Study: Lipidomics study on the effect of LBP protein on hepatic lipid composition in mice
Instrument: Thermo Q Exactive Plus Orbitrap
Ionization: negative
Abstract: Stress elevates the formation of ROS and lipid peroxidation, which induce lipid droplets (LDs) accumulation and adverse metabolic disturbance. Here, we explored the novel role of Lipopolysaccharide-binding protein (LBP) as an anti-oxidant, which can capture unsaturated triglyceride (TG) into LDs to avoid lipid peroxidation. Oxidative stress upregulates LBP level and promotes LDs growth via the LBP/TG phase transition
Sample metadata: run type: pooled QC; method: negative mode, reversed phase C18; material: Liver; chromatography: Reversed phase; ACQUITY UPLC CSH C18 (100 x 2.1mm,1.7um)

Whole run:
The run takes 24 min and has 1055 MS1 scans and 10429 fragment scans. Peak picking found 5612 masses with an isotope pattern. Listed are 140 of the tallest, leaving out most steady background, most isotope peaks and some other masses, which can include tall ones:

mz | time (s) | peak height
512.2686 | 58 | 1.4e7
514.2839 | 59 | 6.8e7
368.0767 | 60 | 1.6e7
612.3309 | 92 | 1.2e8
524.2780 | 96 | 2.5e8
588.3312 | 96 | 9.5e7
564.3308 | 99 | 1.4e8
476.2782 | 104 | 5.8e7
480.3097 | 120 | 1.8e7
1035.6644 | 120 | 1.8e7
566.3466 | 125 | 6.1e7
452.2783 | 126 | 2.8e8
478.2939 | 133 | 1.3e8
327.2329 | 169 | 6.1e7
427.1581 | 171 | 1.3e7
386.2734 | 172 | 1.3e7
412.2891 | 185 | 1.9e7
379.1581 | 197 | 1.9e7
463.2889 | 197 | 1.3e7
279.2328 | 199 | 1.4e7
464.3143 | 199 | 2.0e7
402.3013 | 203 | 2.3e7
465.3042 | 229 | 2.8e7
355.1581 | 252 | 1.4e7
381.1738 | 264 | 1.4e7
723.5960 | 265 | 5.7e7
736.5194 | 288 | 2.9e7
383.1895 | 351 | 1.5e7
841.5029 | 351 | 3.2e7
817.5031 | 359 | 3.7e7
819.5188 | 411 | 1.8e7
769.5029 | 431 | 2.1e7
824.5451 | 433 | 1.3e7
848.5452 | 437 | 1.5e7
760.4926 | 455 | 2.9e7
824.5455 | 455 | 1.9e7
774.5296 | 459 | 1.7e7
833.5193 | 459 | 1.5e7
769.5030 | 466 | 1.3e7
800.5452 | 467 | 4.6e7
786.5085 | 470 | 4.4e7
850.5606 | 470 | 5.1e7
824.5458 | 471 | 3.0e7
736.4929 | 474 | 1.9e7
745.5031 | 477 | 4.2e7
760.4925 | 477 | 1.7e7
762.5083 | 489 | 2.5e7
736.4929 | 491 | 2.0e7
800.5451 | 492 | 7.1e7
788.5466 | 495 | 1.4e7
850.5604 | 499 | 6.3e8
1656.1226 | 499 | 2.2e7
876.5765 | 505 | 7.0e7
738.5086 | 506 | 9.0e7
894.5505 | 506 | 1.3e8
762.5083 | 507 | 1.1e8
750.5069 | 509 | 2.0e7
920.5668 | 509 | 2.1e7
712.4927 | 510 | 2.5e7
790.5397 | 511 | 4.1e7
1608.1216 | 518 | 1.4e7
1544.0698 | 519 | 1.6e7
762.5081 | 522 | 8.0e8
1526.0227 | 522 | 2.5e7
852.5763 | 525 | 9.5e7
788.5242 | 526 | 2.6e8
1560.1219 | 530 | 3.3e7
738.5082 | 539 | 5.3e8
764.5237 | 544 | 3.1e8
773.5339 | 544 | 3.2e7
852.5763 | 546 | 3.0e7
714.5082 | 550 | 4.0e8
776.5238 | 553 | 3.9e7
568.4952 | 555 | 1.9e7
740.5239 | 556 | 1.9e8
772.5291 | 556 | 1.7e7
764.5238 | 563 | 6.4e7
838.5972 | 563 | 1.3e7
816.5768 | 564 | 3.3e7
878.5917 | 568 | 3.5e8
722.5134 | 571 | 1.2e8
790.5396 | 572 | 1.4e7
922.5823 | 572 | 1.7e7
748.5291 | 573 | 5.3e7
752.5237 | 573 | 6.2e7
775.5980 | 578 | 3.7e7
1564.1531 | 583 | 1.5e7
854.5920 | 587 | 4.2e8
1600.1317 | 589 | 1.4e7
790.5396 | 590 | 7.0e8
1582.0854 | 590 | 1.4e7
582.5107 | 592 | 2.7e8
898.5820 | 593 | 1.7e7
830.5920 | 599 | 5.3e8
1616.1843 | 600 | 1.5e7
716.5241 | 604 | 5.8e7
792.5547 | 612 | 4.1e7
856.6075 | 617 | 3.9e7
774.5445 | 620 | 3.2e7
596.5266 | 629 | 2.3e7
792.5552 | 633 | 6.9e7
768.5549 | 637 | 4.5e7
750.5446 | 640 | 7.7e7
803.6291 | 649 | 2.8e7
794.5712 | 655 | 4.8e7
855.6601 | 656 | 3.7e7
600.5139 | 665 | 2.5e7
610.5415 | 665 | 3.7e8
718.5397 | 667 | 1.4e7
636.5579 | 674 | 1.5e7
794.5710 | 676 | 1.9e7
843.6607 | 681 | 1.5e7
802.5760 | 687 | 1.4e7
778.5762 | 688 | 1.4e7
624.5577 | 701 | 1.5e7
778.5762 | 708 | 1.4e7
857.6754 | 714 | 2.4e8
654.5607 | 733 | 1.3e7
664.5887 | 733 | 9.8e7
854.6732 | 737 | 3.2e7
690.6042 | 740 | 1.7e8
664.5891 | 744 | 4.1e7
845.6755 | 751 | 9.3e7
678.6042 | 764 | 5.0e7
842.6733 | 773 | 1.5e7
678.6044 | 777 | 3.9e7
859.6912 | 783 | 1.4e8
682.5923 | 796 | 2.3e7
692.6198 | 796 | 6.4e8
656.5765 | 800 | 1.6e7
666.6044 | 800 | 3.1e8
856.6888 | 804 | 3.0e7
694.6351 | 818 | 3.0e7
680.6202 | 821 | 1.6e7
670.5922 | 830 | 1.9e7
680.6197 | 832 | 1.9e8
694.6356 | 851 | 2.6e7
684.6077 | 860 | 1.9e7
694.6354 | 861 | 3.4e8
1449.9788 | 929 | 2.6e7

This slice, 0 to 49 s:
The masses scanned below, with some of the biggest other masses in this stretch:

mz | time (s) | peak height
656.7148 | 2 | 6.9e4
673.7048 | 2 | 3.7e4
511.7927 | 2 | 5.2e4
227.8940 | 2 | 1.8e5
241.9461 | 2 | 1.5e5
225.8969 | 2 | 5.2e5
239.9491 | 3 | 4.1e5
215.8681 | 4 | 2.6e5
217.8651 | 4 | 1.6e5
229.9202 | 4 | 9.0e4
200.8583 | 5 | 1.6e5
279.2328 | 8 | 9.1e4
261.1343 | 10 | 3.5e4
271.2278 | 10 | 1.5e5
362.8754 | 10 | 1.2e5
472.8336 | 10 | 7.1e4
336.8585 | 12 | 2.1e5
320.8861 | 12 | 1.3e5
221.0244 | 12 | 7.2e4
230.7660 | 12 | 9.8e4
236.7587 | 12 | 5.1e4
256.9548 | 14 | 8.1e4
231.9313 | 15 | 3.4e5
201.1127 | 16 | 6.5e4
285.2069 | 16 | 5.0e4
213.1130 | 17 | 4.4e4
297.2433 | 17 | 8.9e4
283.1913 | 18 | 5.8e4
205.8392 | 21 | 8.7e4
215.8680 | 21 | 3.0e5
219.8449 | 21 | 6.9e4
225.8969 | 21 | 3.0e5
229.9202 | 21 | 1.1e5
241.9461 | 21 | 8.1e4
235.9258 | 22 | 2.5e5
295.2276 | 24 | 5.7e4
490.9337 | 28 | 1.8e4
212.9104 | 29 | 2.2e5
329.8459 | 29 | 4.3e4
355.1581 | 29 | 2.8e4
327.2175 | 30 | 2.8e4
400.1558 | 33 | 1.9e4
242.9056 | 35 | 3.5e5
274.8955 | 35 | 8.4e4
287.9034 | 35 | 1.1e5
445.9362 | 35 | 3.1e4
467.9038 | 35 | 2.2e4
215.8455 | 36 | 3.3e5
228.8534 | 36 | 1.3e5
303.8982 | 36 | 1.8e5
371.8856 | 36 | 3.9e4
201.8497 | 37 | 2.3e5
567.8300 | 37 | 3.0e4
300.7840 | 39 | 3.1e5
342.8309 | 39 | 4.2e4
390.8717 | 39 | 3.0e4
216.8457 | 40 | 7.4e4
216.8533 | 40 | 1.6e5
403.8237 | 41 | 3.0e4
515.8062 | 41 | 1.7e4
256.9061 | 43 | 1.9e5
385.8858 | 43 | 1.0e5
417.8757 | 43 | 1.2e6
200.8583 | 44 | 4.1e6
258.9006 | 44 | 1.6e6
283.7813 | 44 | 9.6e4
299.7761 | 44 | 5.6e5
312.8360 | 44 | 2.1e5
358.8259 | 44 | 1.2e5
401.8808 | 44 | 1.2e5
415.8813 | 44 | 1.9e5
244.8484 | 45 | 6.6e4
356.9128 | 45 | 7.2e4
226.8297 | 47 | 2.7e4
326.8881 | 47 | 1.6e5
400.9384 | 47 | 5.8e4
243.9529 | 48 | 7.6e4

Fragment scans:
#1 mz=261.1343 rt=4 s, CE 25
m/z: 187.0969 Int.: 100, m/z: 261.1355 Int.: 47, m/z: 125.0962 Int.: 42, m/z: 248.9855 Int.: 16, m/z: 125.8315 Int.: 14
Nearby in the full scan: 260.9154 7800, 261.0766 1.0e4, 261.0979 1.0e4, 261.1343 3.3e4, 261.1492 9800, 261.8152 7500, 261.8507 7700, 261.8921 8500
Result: Fragments: 187.0969 C9H15O4-, 125.0962 C8H13O-. The ion is C12H21O6-.

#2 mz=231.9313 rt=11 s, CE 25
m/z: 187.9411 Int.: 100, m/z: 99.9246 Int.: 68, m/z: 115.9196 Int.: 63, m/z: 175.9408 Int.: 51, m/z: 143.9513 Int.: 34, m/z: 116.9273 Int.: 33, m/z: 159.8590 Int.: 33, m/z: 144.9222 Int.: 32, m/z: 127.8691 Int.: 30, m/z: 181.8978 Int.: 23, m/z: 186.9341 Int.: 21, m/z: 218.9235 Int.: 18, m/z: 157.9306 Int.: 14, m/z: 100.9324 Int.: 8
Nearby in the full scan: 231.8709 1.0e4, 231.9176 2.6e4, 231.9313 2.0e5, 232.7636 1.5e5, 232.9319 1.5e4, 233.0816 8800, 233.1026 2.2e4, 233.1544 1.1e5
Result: Likely inorganic or metal-containing ion.

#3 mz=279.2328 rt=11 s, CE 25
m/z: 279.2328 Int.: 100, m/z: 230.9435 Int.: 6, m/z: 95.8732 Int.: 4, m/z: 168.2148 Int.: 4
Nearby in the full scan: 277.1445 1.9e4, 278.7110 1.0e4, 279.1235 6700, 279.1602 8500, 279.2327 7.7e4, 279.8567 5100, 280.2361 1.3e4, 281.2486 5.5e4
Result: Best ion formula, uncertain: C18H31O2-.

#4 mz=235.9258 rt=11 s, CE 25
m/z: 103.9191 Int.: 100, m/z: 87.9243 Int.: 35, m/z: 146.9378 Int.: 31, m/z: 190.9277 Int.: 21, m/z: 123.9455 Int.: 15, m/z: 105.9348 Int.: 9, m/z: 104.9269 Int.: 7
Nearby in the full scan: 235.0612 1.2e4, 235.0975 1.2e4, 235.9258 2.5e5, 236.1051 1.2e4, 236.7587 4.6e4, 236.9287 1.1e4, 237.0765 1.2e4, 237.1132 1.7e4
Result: Likely inorganic or metal-containing ion.

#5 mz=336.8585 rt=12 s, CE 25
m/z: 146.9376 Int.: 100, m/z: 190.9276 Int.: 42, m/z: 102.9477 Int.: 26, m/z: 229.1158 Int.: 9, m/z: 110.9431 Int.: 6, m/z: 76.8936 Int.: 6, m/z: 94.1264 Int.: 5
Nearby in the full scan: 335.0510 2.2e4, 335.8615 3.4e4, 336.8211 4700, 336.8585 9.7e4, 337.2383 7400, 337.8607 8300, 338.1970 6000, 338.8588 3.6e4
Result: Likely inorganic or metal-containing ion.

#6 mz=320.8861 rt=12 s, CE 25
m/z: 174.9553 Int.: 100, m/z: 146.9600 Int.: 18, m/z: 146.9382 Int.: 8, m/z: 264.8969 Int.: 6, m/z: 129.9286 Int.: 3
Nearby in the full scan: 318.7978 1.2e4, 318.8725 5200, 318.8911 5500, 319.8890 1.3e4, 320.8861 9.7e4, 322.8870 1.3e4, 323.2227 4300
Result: Likely inorganic or metal-containing ion.

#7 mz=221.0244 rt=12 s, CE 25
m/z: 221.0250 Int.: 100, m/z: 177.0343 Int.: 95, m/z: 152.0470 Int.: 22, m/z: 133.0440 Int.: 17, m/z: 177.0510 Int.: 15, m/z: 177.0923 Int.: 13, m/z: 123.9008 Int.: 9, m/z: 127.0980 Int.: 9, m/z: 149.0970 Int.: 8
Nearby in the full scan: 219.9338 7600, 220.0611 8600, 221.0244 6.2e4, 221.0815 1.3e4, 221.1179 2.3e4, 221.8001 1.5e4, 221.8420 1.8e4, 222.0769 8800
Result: Mass differences fit CO2 to 177.0343. Ranked ion formulas (unconfirmed): C6H9N2O5S- 0.17.

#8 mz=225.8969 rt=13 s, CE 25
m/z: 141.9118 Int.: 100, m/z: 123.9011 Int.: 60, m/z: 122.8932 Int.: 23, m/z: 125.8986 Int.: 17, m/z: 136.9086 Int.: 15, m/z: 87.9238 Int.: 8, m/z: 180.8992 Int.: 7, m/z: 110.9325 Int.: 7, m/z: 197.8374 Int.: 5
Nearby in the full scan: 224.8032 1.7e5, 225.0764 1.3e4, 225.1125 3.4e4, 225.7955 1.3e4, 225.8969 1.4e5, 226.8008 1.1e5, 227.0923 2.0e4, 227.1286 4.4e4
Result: Likely inorganic or metal-containing ion.

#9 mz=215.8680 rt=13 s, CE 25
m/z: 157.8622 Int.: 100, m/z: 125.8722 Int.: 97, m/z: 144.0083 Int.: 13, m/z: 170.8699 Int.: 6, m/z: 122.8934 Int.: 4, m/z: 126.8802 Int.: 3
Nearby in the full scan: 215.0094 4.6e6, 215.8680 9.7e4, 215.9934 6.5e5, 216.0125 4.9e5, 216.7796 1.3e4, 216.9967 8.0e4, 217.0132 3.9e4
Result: Likely inorganic or metal-containing ion. The spectrum may be mixed.

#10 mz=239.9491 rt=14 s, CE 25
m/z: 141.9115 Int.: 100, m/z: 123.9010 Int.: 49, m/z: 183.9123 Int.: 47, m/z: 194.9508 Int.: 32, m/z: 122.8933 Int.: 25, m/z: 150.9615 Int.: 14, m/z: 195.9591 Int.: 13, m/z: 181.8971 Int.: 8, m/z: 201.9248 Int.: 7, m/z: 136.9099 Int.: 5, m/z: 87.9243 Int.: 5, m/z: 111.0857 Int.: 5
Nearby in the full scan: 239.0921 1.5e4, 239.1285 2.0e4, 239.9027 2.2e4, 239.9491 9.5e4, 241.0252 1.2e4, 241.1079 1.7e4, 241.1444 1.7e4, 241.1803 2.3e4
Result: Likely inorganic or metal-containing ion.

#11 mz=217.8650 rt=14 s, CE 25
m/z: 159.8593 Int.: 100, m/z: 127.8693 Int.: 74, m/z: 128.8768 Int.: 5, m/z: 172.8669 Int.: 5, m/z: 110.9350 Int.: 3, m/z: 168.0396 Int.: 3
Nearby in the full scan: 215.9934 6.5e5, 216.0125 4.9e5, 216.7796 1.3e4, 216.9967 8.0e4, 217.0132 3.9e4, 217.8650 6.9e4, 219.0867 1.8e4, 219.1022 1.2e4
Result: Likely inorganic or metal-containing ion.

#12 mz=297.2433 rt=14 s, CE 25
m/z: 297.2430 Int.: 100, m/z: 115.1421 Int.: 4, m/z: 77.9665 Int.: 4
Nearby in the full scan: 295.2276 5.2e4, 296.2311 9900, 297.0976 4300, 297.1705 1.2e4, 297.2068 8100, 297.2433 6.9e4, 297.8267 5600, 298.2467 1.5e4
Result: Best ion formula, uncertain: C18H33O3-. This scan alone may not settle the call.

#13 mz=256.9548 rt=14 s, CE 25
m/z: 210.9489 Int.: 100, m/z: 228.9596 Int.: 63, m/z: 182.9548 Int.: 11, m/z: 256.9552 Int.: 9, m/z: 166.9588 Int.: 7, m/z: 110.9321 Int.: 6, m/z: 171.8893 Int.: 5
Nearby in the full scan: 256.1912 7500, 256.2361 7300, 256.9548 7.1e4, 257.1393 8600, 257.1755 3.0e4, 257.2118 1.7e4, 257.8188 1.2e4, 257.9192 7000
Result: Likely inorganic or metal-containing ion. The spectrum may be mixed.

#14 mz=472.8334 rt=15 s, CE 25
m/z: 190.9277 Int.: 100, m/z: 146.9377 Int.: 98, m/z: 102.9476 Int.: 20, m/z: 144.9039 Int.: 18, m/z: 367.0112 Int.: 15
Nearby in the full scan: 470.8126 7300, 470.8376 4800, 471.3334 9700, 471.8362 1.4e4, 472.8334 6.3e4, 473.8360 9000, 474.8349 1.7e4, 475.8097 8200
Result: Likely inorganic or metal-containing ion. This scan alone may not settle the call.

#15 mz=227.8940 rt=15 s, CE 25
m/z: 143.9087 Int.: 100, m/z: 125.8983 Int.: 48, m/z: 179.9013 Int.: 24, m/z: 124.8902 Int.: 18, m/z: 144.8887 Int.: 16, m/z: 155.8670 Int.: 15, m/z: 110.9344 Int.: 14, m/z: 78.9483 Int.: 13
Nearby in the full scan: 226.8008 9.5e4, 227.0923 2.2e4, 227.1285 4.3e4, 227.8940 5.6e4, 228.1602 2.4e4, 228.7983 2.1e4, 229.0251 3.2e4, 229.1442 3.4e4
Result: Likely inorganic or metal-containing ion.

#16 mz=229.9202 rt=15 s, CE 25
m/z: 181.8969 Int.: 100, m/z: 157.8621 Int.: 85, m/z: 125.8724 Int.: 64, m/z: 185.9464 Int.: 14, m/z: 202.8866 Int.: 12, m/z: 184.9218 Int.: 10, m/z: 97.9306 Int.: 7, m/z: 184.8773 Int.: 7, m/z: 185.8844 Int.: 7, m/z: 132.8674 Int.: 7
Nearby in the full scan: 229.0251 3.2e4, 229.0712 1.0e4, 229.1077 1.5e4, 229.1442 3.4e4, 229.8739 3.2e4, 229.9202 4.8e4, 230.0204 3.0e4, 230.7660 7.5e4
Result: Likely inorganic or metal-containing ion. The spectrum may be mixed.

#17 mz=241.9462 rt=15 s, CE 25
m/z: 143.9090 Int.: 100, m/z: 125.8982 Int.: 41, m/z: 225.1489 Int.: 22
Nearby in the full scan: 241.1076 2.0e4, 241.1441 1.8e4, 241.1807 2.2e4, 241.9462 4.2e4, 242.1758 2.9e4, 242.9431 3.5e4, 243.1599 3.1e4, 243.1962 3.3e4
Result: Likely inorganic or metal-containing ion. This scan alone may not settle the call.

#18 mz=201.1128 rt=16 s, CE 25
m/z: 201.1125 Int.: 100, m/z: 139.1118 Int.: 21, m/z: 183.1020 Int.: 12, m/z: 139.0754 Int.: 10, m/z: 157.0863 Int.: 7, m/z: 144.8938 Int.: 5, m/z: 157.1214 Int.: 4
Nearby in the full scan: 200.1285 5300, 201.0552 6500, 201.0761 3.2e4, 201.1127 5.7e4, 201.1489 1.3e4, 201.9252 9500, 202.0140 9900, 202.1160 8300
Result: Mass differences fit H2O to 183.1020. Assigned product ions: 183.1020 C10H15O3-, 139.1118 C9H15O-. [M-H]- of C10H18O4; a weak lead is Sebacic acid, O=C(O)CCCCCCCCC(=O)O or something close to it.
Candidates for C10H18O4 [M-H]-, with the chance of each:
  Sebacic acid, O=C(O)CCCCCCCCC(=O)O 0.33
  none of these 0.67

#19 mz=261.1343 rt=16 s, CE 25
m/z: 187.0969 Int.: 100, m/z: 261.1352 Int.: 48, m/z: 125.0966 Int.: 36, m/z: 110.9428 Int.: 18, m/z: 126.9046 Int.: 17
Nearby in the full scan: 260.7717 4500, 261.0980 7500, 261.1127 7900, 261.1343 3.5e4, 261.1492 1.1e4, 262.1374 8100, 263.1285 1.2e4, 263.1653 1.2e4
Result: Best ion formula, uncertain: C12H21O6-. Class: Hydroxy acids and derivatives.

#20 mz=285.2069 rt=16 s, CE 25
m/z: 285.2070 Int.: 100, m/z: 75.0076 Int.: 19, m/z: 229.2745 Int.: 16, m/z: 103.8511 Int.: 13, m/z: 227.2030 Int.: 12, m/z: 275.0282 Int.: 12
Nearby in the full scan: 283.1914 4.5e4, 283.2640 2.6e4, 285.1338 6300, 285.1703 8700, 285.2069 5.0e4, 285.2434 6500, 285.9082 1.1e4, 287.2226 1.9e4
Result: Best ion formula, uncertain: C16H29O4-. This scan alone may not settle the call.

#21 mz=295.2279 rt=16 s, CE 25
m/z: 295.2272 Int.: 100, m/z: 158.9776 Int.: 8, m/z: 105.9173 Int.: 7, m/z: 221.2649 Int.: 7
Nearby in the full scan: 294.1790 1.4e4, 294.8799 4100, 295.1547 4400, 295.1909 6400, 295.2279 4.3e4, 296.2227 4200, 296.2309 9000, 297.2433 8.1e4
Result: Best ion formula, uncertain: C18H31O3-.

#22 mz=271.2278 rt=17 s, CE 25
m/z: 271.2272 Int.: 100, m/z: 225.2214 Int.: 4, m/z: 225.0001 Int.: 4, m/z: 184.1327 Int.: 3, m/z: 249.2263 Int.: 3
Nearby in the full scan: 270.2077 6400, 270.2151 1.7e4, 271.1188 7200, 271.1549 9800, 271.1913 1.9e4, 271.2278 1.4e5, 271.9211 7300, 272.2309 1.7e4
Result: Mass differences fit CH2O2 to 225.2214. The ion is C16H31O3-.

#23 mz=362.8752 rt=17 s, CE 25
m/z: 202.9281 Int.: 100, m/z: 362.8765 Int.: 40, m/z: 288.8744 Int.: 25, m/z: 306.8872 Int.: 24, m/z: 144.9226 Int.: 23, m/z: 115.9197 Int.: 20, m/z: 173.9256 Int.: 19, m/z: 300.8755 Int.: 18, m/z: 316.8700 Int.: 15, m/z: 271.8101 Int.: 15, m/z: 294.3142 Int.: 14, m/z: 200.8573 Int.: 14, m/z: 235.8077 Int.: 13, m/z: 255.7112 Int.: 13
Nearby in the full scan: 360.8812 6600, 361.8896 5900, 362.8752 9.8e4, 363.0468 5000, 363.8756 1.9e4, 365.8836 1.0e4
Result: Likely inorganic or metal-containing ion.

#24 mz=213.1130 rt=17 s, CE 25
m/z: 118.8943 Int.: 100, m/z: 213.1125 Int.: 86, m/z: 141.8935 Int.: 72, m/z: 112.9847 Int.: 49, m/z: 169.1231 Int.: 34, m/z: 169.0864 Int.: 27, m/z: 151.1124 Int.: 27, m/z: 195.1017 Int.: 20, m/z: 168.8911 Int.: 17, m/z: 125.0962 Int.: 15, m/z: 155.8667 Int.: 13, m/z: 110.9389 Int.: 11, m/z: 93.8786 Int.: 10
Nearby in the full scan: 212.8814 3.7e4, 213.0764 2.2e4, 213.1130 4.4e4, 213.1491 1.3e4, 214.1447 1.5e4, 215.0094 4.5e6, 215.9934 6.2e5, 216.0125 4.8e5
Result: Mass differences fit CO2 to 169.1231. The spectrum may be mixed.

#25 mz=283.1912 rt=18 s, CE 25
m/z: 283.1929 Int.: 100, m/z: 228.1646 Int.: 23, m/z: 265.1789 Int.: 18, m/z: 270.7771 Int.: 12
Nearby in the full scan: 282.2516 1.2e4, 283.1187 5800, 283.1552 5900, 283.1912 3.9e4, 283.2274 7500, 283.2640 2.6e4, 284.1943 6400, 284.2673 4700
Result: Best ion formula, uncertain: C16H27O4-. This scan alone may not settle the call. The spectrum may be mixed.

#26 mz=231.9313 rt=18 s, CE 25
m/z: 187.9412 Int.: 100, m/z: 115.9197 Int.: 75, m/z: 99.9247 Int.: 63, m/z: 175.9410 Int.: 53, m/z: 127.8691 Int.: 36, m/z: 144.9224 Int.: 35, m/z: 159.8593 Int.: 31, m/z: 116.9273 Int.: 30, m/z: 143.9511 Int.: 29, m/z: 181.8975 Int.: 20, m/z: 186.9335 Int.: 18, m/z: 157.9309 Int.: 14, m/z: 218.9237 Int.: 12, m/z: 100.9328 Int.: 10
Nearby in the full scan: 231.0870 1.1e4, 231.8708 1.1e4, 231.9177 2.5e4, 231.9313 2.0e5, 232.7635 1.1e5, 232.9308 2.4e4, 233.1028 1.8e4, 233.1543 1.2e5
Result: Likely inorganic or metal-containing ion.

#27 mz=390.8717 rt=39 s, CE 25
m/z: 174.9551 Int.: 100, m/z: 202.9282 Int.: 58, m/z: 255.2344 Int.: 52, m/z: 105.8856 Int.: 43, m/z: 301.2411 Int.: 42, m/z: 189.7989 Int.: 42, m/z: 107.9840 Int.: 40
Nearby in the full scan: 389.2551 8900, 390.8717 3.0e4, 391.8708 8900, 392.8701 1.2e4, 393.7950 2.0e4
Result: Likely inorganic or metal-containing ion.

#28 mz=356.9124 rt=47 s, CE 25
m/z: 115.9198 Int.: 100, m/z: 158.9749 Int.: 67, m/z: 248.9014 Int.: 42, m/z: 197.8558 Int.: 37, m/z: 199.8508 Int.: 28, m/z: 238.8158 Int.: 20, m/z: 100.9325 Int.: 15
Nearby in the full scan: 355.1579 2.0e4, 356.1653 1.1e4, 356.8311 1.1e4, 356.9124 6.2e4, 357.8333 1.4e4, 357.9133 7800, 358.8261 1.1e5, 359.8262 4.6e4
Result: Likely inorganic or metal-containing ion.

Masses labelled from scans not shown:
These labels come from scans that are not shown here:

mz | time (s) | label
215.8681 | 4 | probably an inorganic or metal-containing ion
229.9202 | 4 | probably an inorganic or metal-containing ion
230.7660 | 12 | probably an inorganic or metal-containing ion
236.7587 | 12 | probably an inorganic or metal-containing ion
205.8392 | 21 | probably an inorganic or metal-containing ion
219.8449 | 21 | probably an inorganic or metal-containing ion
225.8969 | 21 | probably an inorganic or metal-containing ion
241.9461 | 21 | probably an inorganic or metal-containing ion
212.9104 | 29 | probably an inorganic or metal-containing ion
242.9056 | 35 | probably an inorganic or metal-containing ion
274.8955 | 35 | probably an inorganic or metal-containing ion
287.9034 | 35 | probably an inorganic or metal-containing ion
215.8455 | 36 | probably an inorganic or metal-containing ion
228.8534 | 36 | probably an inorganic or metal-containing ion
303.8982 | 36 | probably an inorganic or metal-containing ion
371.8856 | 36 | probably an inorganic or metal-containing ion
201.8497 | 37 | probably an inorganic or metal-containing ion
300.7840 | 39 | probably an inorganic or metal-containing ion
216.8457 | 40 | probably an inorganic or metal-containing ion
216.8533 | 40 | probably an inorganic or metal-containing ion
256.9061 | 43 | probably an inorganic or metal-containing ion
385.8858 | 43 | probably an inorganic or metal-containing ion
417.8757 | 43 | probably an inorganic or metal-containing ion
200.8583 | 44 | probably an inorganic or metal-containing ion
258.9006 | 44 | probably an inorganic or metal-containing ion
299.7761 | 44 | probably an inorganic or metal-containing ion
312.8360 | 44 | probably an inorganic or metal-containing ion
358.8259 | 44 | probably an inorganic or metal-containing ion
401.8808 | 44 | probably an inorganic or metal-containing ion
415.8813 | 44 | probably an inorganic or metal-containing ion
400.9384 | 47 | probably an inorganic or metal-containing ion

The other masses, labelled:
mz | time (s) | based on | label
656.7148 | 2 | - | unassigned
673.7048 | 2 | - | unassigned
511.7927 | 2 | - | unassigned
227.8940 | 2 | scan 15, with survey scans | probably an isotope peak of 225.8969
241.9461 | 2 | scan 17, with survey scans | probably an isotope peak of 239.9491
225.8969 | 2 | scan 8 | probably an inorganic or metal-containing ion
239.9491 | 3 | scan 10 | probably an inorganic or metal-containing ion
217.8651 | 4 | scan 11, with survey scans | probably an isotope peak of 215.8681
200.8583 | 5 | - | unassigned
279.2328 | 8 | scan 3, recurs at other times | tentatively C18H31O2- (perhaps background, or a peak's tail)
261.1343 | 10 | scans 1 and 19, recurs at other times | C12H21O6- (perhaps background, or a peak's tail)
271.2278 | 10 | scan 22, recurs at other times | probably C16H31O3- (perhaps background, or a peak's tail)
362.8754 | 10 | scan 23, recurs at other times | probably an inorganic or metal-containing ion (perhaps background, or a peak's tail)
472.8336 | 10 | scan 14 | probably an inorganic or metal-containing ion
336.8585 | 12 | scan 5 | probably an inorganic or metal-containing ion
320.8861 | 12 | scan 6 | probably an inorganic or metal-containing ion
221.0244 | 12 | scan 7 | unassigned
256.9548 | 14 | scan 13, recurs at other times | probably an inorganic or metal-containing ion (perhaps background, or a peak's tail)
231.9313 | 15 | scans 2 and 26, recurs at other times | probably an inorganic or metal-containing ion (perhaps background, or a peak's tail)
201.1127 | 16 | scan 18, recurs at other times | tentatively Sebacic acid or an isomer, C10H18O4 [M-H]- (perhaps background, or a peak's tail)
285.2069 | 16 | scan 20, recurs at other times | tentatively C16H29O4- (perhaps background, or a peak's tail)
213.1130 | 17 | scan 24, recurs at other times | unassigned (perhaps background, or a peak's tail)
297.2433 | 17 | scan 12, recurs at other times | tentatively C18H33O3- (perhaps background, or a peak's tail)
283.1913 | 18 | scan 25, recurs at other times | tentatively C16H27O4- (the spectrum may be mixed) (perhaps background, or a peak's tail)
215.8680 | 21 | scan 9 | probably an inorganic or metal-containing ion
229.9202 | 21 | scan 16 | probably an inorganic or metal-containing ion
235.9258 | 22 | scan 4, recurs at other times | probably an inorganic or metal-containing ion (perhaps background, or a peak's tail)
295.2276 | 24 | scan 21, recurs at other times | tentatively C18H31O3- (perhaps background, or a peak's tail)
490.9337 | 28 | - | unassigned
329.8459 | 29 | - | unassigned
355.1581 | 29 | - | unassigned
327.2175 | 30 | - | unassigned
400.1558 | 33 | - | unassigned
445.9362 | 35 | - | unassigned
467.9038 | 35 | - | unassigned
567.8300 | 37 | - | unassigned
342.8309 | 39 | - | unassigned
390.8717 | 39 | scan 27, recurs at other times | probably an inorganic or metal-containing ion (perhaps background, or a peak's tail)
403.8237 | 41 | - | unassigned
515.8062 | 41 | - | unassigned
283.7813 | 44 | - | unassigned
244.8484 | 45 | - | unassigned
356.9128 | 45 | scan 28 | probably an inorganic or metal-containing ion
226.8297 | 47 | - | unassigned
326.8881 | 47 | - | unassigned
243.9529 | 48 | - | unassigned